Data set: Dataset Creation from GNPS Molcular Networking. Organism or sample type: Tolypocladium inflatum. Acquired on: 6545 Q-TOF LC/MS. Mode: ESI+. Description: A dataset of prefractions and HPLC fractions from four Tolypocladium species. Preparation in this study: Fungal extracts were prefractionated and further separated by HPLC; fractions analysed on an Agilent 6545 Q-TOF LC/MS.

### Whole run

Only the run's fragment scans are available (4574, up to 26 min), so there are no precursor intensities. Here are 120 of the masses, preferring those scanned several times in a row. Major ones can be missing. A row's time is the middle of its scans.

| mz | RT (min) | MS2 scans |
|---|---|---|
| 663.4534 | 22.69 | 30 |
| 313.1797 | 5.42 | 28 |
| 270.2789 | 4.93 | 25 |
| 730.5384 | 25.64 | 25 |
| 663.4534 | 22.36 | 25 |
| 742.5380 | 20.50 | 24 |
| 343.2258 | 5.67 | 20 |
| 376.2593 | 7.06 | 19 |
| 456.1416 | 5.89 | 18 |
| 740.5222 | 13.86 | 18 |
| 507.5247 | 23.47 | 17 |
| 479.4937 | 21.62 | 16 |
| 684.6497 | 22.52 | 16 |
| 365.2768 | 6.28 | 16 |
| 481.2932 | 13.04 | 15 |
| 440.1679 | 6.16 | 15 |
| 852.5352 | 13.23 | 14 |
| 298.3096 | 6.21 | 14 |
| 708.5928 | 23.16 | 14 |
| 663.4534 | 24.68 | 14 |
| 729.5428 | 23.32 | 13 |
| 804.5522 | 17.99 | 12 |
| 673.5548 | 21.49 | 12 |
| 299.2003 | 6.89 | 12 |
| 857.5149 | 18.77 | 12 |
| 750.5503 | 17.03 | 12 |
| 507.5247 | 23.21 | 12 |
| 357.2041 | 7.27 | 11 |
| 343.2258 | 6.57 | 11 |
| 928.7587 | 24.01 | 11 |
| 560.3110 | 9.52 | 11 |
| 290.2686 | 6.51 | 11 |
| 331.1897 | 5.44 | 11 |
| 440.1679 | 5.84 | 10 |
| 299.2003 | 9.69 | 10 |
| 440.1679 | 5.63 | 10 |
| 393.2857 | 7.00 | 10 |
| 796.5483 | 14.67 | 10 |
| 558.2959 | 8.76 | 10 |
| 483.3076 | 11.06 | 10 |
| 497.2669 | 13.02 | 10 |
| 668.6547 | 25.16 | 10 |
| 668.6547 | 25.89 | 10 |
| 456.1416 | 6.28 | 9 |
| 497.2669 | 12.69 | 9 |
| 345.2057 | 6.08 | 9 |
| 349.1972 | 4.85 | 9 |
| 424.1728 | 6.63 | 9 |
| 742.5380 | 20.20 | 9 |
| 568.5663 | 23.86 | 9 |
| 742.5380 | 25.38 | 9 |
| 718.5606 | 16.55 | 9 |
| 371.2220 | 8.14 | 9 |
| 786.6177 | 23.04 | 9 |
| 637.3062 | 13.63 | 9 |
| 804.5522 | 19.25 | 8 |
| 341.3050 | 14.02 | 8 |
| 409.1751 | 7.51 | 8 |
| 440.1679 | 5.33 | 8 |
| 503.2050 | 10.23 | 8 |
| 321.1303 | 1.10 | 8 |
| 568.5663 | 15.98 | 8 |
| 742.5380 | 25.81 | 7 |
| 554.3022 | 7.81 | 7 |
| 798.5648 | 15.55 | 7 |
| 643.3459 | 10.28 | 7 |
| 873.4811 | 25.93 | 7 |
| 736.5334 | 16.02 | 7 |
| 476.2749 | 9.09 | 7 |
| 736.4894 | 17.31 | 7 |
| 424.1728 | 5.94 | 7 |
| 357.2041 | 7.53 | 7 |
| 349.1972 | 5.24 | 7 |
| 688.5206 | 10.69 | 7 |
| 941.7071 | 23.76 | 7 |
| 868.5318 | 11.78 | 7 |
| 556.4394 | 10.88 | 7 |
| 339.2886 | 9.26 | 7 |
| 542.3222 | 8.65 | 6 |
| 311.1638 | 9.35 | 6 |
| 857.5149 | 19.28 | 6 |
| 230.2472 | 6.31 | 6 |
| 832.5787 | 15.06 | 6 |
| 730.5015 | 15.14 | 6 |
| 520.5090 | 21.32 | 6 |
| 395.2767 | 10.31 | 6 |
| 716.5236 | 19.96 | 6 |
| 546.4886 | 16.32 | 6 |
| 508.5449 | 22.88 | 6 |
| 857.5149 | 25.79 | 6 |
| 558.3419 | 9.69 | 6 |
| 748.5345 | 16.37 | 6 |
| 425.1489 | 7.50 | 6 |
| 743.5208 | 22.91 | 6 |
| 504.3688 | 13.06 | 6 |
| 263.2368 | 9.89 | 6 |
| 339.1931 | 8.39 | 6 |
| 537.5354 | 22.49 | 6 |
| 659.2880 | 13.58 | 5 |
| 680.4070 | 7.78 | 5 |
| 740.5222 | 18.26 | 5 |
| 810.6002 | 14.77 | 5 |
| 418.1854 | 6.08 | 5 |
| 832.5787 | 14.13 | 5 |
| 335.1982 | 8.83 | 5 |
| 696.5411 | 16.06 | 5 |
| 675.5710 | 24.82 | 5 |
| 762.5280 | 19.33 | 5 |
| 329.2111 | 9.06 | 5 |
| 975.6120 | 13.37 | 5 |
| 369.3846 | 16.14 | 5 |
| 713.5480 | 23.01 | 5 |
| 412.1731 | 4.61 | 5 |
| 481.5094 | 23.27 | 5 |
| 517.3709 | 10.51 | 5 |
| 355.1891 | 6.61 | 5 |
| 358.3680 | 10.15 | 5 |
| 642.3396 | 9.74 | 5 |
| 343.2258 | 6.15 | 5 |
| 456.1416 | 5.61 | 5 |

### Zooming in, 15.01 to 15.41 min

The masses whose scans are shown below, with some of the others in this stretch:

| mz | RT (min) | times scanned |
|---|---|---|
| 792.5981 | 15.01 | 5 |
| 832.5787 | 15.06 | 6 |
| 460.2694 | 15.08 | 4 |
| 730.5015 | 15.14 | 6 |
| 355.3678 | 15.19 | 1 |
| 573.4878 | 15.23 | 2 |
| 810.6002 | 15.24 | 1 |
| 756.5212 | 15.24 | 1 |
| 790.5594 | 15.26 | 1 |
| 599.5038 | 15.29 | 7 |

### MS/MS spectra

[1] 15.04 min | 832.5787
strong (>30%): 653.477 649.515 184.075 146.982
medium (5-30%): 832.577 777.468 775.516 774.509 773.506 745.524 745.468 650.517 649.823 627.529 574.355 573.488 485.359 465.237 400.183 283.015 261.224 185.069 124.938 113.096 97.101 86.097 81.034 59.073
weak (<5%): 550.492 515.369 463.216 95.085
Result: Mass differences fit C3H9N to 773.506. By mass alone: 113.096 C7H13O+, 97.101 C7H13+, 86.097 C5H12N+. Formula: undetermined. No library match.

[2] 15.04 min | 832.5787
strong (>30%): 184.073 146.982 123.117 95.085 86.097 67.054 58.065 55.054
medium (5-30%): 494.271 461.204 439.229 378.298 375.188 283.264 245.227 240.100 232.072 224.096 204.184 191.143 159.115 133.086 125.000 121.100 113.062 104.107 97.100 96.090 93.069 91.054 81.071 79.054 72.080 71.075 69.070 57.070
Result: By mass alone: 133.086 C6H13O3+, 123.117 C9H15+, 104.107 C5H14NO+, 95.085 C7H11+, 91.054 C7H7+, 79.054 C6H7+, 72.080 C4H10N+, 69.070 C5H9+, 58.065 C3H8N+, 57.070 C4H9+, 55.054 C4H7+. Formula: undetermined. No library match.

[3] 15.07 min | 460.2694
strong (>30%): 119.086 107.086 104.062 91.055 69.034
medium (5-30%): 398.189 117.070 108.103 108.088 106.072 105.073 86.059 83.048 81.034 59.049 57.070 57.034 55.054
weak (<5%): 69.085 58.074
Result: Ion formula probably C26H38NO6+. A better scan would help confirm this. Confidence 0.80.
Fragment ions:
m/z 119.086 C9H11+
m/z 117.070 C9H9+
m/z 107.086 C8H11+
m/z 104.062 C8H8+•
m/z 91.055 C7H7+
m/z 86.059 C4H8NO+
m/z 81.034 C5H5O+
m/z 69.034 C4H5O+
m/z 59.049 C3H7O+
m/z 57.070 C4H9+
m/z 57.034 C3H5O+
m/z 55.054 C4H7+

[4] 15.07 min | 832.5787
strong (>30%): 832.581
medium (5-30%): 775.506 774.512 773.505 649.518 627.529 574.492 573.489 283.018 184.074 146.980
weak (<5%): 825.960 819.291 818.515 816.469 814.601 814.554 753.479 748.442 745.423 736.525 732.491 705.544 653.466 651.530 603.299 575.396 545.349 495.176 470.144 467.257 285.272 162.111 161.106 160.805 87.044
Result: Mass differences fit C3H9N to 773.505. By mass alone: 87.044 C4H7O2+. Formula: undetermined. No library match.

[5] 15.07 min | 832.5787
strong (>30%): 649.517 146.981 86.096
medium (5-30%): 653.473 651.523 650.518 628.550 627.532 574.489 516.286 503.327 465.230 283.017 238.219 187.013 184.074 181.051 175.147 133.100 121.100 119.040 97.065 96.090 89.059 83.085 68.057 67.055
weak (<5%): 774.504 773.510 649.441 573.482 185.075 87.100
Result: By mass alone: 89.059 C4H9O2+, 86.096 C5H12N+, 83.085 C6H11+. Formula: undetermined. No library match.

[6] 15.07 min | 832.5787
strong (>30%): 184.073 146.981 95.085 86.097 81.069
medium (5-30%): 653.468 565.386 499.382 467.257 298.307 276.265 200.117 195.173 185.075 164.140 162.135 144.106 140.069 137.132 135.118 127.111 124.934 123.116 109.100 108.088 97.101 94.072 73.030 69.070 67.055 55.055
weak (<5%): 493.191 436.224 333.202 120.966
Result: By mass alone: 127.111 C8H15O+, 86.097 C5H12N+, 69.070 C5H9+, 67.055 C5H7+. Formula: undetermined. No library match.

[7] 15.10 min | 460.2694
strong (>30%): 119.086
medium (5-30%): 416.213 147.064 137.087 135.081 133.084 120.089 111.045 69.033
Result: Composition C26H38NO6+; not identified further. A better scan would help confirm this. Confidence 0.90.
Fragment ions:
m/z 147.064 C6H11O4+
m/z 135.081 C9H11O+
m/z 119.086 C9H11+
m/z 111.045 C6H7O2+
m/z 69.033 C4H5O+

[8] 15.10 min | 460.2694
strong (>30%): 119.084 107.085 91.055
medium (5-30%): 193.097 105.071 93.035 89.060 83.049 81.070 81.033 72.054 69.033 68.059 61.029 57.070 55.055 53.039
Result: Ion formula probably C27H34N5O2+. A better scan would help confirm this. Confidence 0.65.
Fragment ions:
m/z 193.097 C10H13N2O2+
m/z 107.085 C8H11+
m/z 105.071 C8H9+
m/z 91.055 C7H7+
m/z 83.049 C5H7O+
m/z 81.070 C6H9+
m/z 81.033 C5H5O+
m/z 69.033 C4H5O+
m/z 61.029 C2H5O2+
m/z 57.070 C4H9+
m/z 55.055 C4H7+
m/z 53.039 C4H5+

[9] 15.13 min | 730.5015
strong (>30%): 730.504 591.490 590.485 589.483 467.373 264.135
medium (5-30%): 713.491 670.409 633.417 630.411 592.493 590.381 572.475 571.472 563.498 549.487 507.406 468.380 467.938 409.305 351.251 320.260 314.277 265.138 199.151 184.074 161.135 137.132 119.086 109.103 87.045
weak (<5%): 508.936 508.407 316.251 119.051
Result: Ion formula probably C39H73NO9P+. Confidence 0.75.
Fragment ions:
m/z 730.504 precursor
m/z 592.493 C36H66NO5+
m/z 590.381 C30H57NO8P+
m/z 589.483 C37H65O5+
m/z 571.472 C37H63O4+
m/z 549.487 C35H65O4+
m/z 507.406 C31H55O5+
m/z 468.380 C24H55NO5P+
m/z 467.373 C28H51O5+
m/z 264.135 C11H23NO4P+
m/z 184.074 C5H15NO4P+
m/z 137.132 C10H17+
m/z 119.086 C9H11+
m/z 87.045 C4H7O2+

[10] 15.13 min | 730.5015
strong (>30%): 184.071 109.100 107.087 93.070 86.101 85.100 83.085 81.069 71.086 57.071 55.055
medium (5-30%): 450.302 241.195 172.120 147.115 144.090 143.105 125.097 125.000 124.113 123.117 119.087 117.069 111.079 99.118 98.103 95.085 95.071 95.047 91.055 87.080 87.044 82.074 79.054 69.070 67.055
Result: Likely formula C39H69O9P ([M+NH4]+, ion C39H73NO9P+). A better scan would help confirm this. Confidence 0.75.
Fragment ions:
m/z 241.195 C18H25+
m/z 125.097 C8H13O+
m/z 125.000 C2H6O4P+
m/z 123.117 C9H15+
m/z 117.069 C9H9+
m/z 107.087 C8H11+
m/z 93.070 C7H9+
m/z 87.080 C5H11O+
m/z 87.044 C4H7O2+
m/z 85.100 C6H13+
m/z 83.085 C6H11+
m/z 81.069 C6H9+
m/z 79.054 C6H7+
m/z 71.086 C5H11+
m/z 69.070 C5H9+
m/z 67.055 C5H7+
m/z 57.071 C4H9+
m/z 55.055 C4H7+

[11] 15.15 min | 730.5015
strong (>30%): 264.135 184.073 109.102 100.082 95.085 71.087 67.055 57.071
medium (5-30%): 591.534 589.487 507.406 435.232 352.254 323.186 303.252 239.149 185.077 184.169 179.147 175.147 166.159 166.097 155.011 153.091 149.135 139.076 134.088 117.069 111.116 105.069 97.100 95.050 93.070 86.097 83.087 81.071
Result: Ion formula probably C39H73NO9P+. Confidence 0.75.
Fragment ions:
m/z 591.534 C38H71O4+
m/z 507.406 C31H55O5+
m/z 323.186 C18H27O5+
m/z 264.135 C11H23NO4P+
m/z 239.149 C10H23O6+
m/z 184.169 C11H22NO+
m/z 184.073 C5H15NO4P+
m/z 166.159 C11H20N+
m/z 155.011 C3H8O5P+
m/z 153.091 C9H13O2+
m/z 139.076 C8H11O2+
m/z 117.069 C9H9+
m/z 109.102 C8H13+
m/z 105.069 C8H9+
m/z 97.100 C7H13+
m/z 95.085 C7H11+
m/z 95.050 C6H7O+
m/z 93.070 C7H9+
m/z 86.097 C5H12N+
m/z 81.071 C6H9+
m/z 71.087 C5H11+
m/z 67.055 C5H7+
m/z 57.071 C4H9+

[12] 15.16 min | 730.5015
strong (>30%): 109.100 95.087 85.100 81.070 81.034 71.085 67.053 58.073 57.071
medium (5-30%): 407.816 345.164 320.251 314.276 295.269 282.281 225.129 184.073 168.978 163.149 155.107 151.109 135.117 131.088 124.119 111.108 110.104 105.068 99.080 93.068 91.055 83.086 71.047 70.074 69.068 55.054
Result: Ion formula probably C39H73NO9P+. Confidence 0.80.
Fragment ions:
m/z 184.073 C5H15NO4P+
m/z 155.107 C9H15O2+
m/z 135.117 C10H15+
m/z 99.080 C6H11O+
m/z 85.100 C6H13+
m/z 83.086 C6H11+
m/z 81.070 C6H9+
m/z 81.034 C5H5O+
m/z 71.085 C5H11+
m/z 67.053 C5H7+
m/z 57.071 C4H9+
m/z 55.054 C4H7+

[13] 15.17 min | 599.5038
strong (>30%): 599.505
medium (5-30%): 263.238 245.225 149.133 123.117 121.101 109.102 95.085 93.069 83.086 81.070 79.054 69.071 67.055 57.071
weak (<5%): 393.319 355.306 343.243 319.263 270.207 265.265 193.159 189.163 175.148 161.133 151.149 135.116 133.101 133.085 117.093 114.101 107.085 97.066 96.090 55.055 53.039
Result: Ion formula probably C39H67O4+. Confidence 0.87.
Fragment ions:
m/z 599.505 precursor
m/z 319.263 C21H35O2+
m/z 193.159 C13H21O+
m/z 175.148 C13H19+
m/z 161.133 C12H17+
m/z 151.149 C11H19+
m/z 149.133 C11H17+
m/z 135.116 C10H15+
m/z 133.101 C10H13+
m/z 123.117 C9H15+
m/z 121.101 C9H13+
m/z 109.102 C8H13+
m/z 107.085 C8H11+
m/z 95.085 C7H11+
m/z 93.069 C7H9+
m/z 83.086 C6H11+
m/z 81.070 C6H9+
m/z 79.054 C6H7+
m/z 69.071 C5H9+
m/z 67.055 C5H7+
m/z 55.055 C4H7+
m/z 53.039 C4H5+

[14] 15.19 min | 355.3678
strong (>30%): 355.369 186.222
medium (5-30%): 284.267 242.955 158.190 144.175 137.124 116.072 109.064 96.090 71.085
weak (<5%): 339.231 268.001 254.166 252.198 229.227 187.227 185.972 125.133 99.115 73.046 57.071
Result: By mass alone: 158.190 C10H24N+, 144.175 C9H22N+, 125.133 C9H17+. Formula: undetermined. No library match.

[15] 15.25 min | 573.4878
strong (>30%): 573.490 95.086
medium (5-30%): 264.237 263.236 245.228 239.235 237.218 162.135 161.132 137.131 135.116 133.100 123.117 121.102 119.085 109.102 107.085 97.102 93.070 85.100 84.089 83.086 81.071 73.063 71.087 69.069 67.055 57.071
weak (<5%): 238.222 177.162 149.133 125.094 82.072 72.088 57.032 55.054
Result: Composition C37H65O4+; not identified further. Confidence 0.92.
Fragment ions:
m/z 573.490 precursor
m/z 161.132 C12H17+
m/z 149.133 C11H17+
m/z 135.116 C10H15+
m/z 133.100 C10H13+
m/z 123.117 C9H15+
m/z 121.102 C9H13+
m/z 119.085 C9H11+
m/z 107.085 C8H11+
m/z 97.102 C7H13+
m/z 95.086 C7H11+
m/z 93.070 C7H9+
m/z 85.100 C6H13+
m/z 83.086 C6H11+
m/z 81.071 C6H9+
m/z 69.069 C5H9+
m/z 67.055 C5H7+
m/z 57.071 C4H9+
m/z 55.054 C4H7+

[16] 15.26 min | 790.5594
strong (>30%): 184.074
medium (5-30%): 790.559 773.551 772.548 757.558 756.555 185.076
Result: Likely formula C42H80NO10P ([M+H]+, ion C42H81NO10P+). Confidence 0.88.
Fragment ions:
m/z 790.559 precursor
m/z 772.548 C42H79NO9P+ loss of H2O
m/z 184.074 C5H15NO4P+

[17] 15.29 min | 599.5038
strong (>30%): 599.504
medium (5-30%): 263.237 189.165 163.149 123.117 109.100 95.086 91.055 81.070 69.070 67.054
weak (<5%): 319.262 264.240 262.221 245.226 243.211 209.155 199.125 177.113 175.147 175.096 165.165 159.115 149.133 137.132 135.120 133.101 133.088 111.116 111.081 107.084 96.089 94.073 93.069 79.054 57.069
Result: Ion formula probably C39H67O4+. Confidence 0.87.
Fragment ions:
m/z 599.504 precursor
m/z 263.237 C18H31O+
m/z 245.226 C18H29+
m/z 243.211 C18H27+
m/z 209.155 C13H21O2+
m/z 189.165 C14H21+
m/z 175.147 C13H19+
m/z 175.096 C8H15O4+
m/z 149.133 C11H17+
m/z 137.132 C10H17+
m/z 133.101 C10H13+
m/z 123.117 C9H15+
m/z 111.116 C8H15+
m/z 111.081 C7H11O+
m/z 95.086 C7H11+
m/z 93.069 C7H9+
m/z 91.055 C7H7+
m/z 81.070 C6H9+
m/z 79.054 C6H7+
m/z 69.070 C5H9+
m/z 67.054 C5H7+
m/z 57.069 C4H9+

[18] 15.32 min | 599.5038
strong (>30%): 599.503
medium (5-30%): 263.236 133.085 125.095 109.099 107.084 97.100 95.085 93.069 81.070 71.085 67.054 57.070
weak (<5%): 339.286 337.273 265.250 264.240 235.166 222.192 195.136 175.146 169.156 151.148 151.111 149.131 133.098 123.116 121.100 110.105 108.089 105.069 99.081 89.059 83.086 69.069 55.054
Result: Ion formula probably C39H67O4+.

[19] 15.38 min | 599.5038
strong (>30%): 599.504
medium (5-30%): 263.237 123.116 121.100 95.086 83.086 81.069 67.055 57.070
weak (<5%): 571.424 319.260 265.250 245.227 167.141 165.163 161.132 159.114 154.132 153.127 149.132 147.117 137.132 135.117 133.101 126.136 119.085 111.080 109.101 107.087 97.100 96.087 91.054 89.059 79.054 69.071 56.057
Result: Ion formula probably C39H67O4+. Confidence 0.87.
Fragment ions:
m/z 599.504 precursor
m/z 263.237 C18H31O+
m/z 245.227 C18H29+
m/z 165.163 C12H21+
m/z 161.132 C12H17+
m/z 153.127 C10H17O+
m/z 149.132 C11H17+
m/z 147.117 C11H15+
m/z 137.132 C10H17+
m/z 135.117 C10H15+
m/z 133.101 C10H13+
m/z 123.116 C9H15+
m/z 121.100 C9H13+
m/z 119.085 C9H11+
m/z 111.080 C7H11O+
m/z 109.101 C8H13+
m/z 107.087 C8H11+
m/z 97.100 C7H13+
m/z 95.086 C7H11+
m/z 91.054 C7H7+
m/z 83.086 C6H11+
m/z 81.069 C6H9+
m/z 79.054 C6H7+
m/z 69.071 C5H9+
m/z 67.055 C5H7+
m/z 57.070 C4H9+

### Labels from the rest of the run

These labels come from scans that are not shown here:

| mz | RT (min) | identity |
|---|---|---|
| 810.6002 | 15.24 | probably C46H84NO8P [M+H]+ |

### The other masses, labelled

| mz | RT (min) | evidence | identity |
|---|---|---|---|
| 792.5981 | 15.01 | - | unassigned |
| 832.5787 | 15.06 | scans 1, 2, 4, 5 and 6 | unassigned |
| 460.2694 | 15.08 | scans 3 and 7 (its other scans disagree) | tentatively C26H38NO6+ |
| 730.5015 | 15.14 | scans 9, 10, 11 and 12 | probably C39H69O9P [M+NH4]+ |
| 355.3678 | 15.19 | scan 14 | unassigned |
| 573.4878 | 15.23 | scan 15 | C37H65O4+ |
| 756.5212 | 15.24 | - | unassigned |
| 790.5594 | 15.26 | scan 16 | probably C42H80NO10P [M+H]+ |
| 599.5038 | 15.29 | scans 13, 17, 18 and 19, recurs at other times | tentatively C39H67O4+ (perhaps background, or a peak's tail) |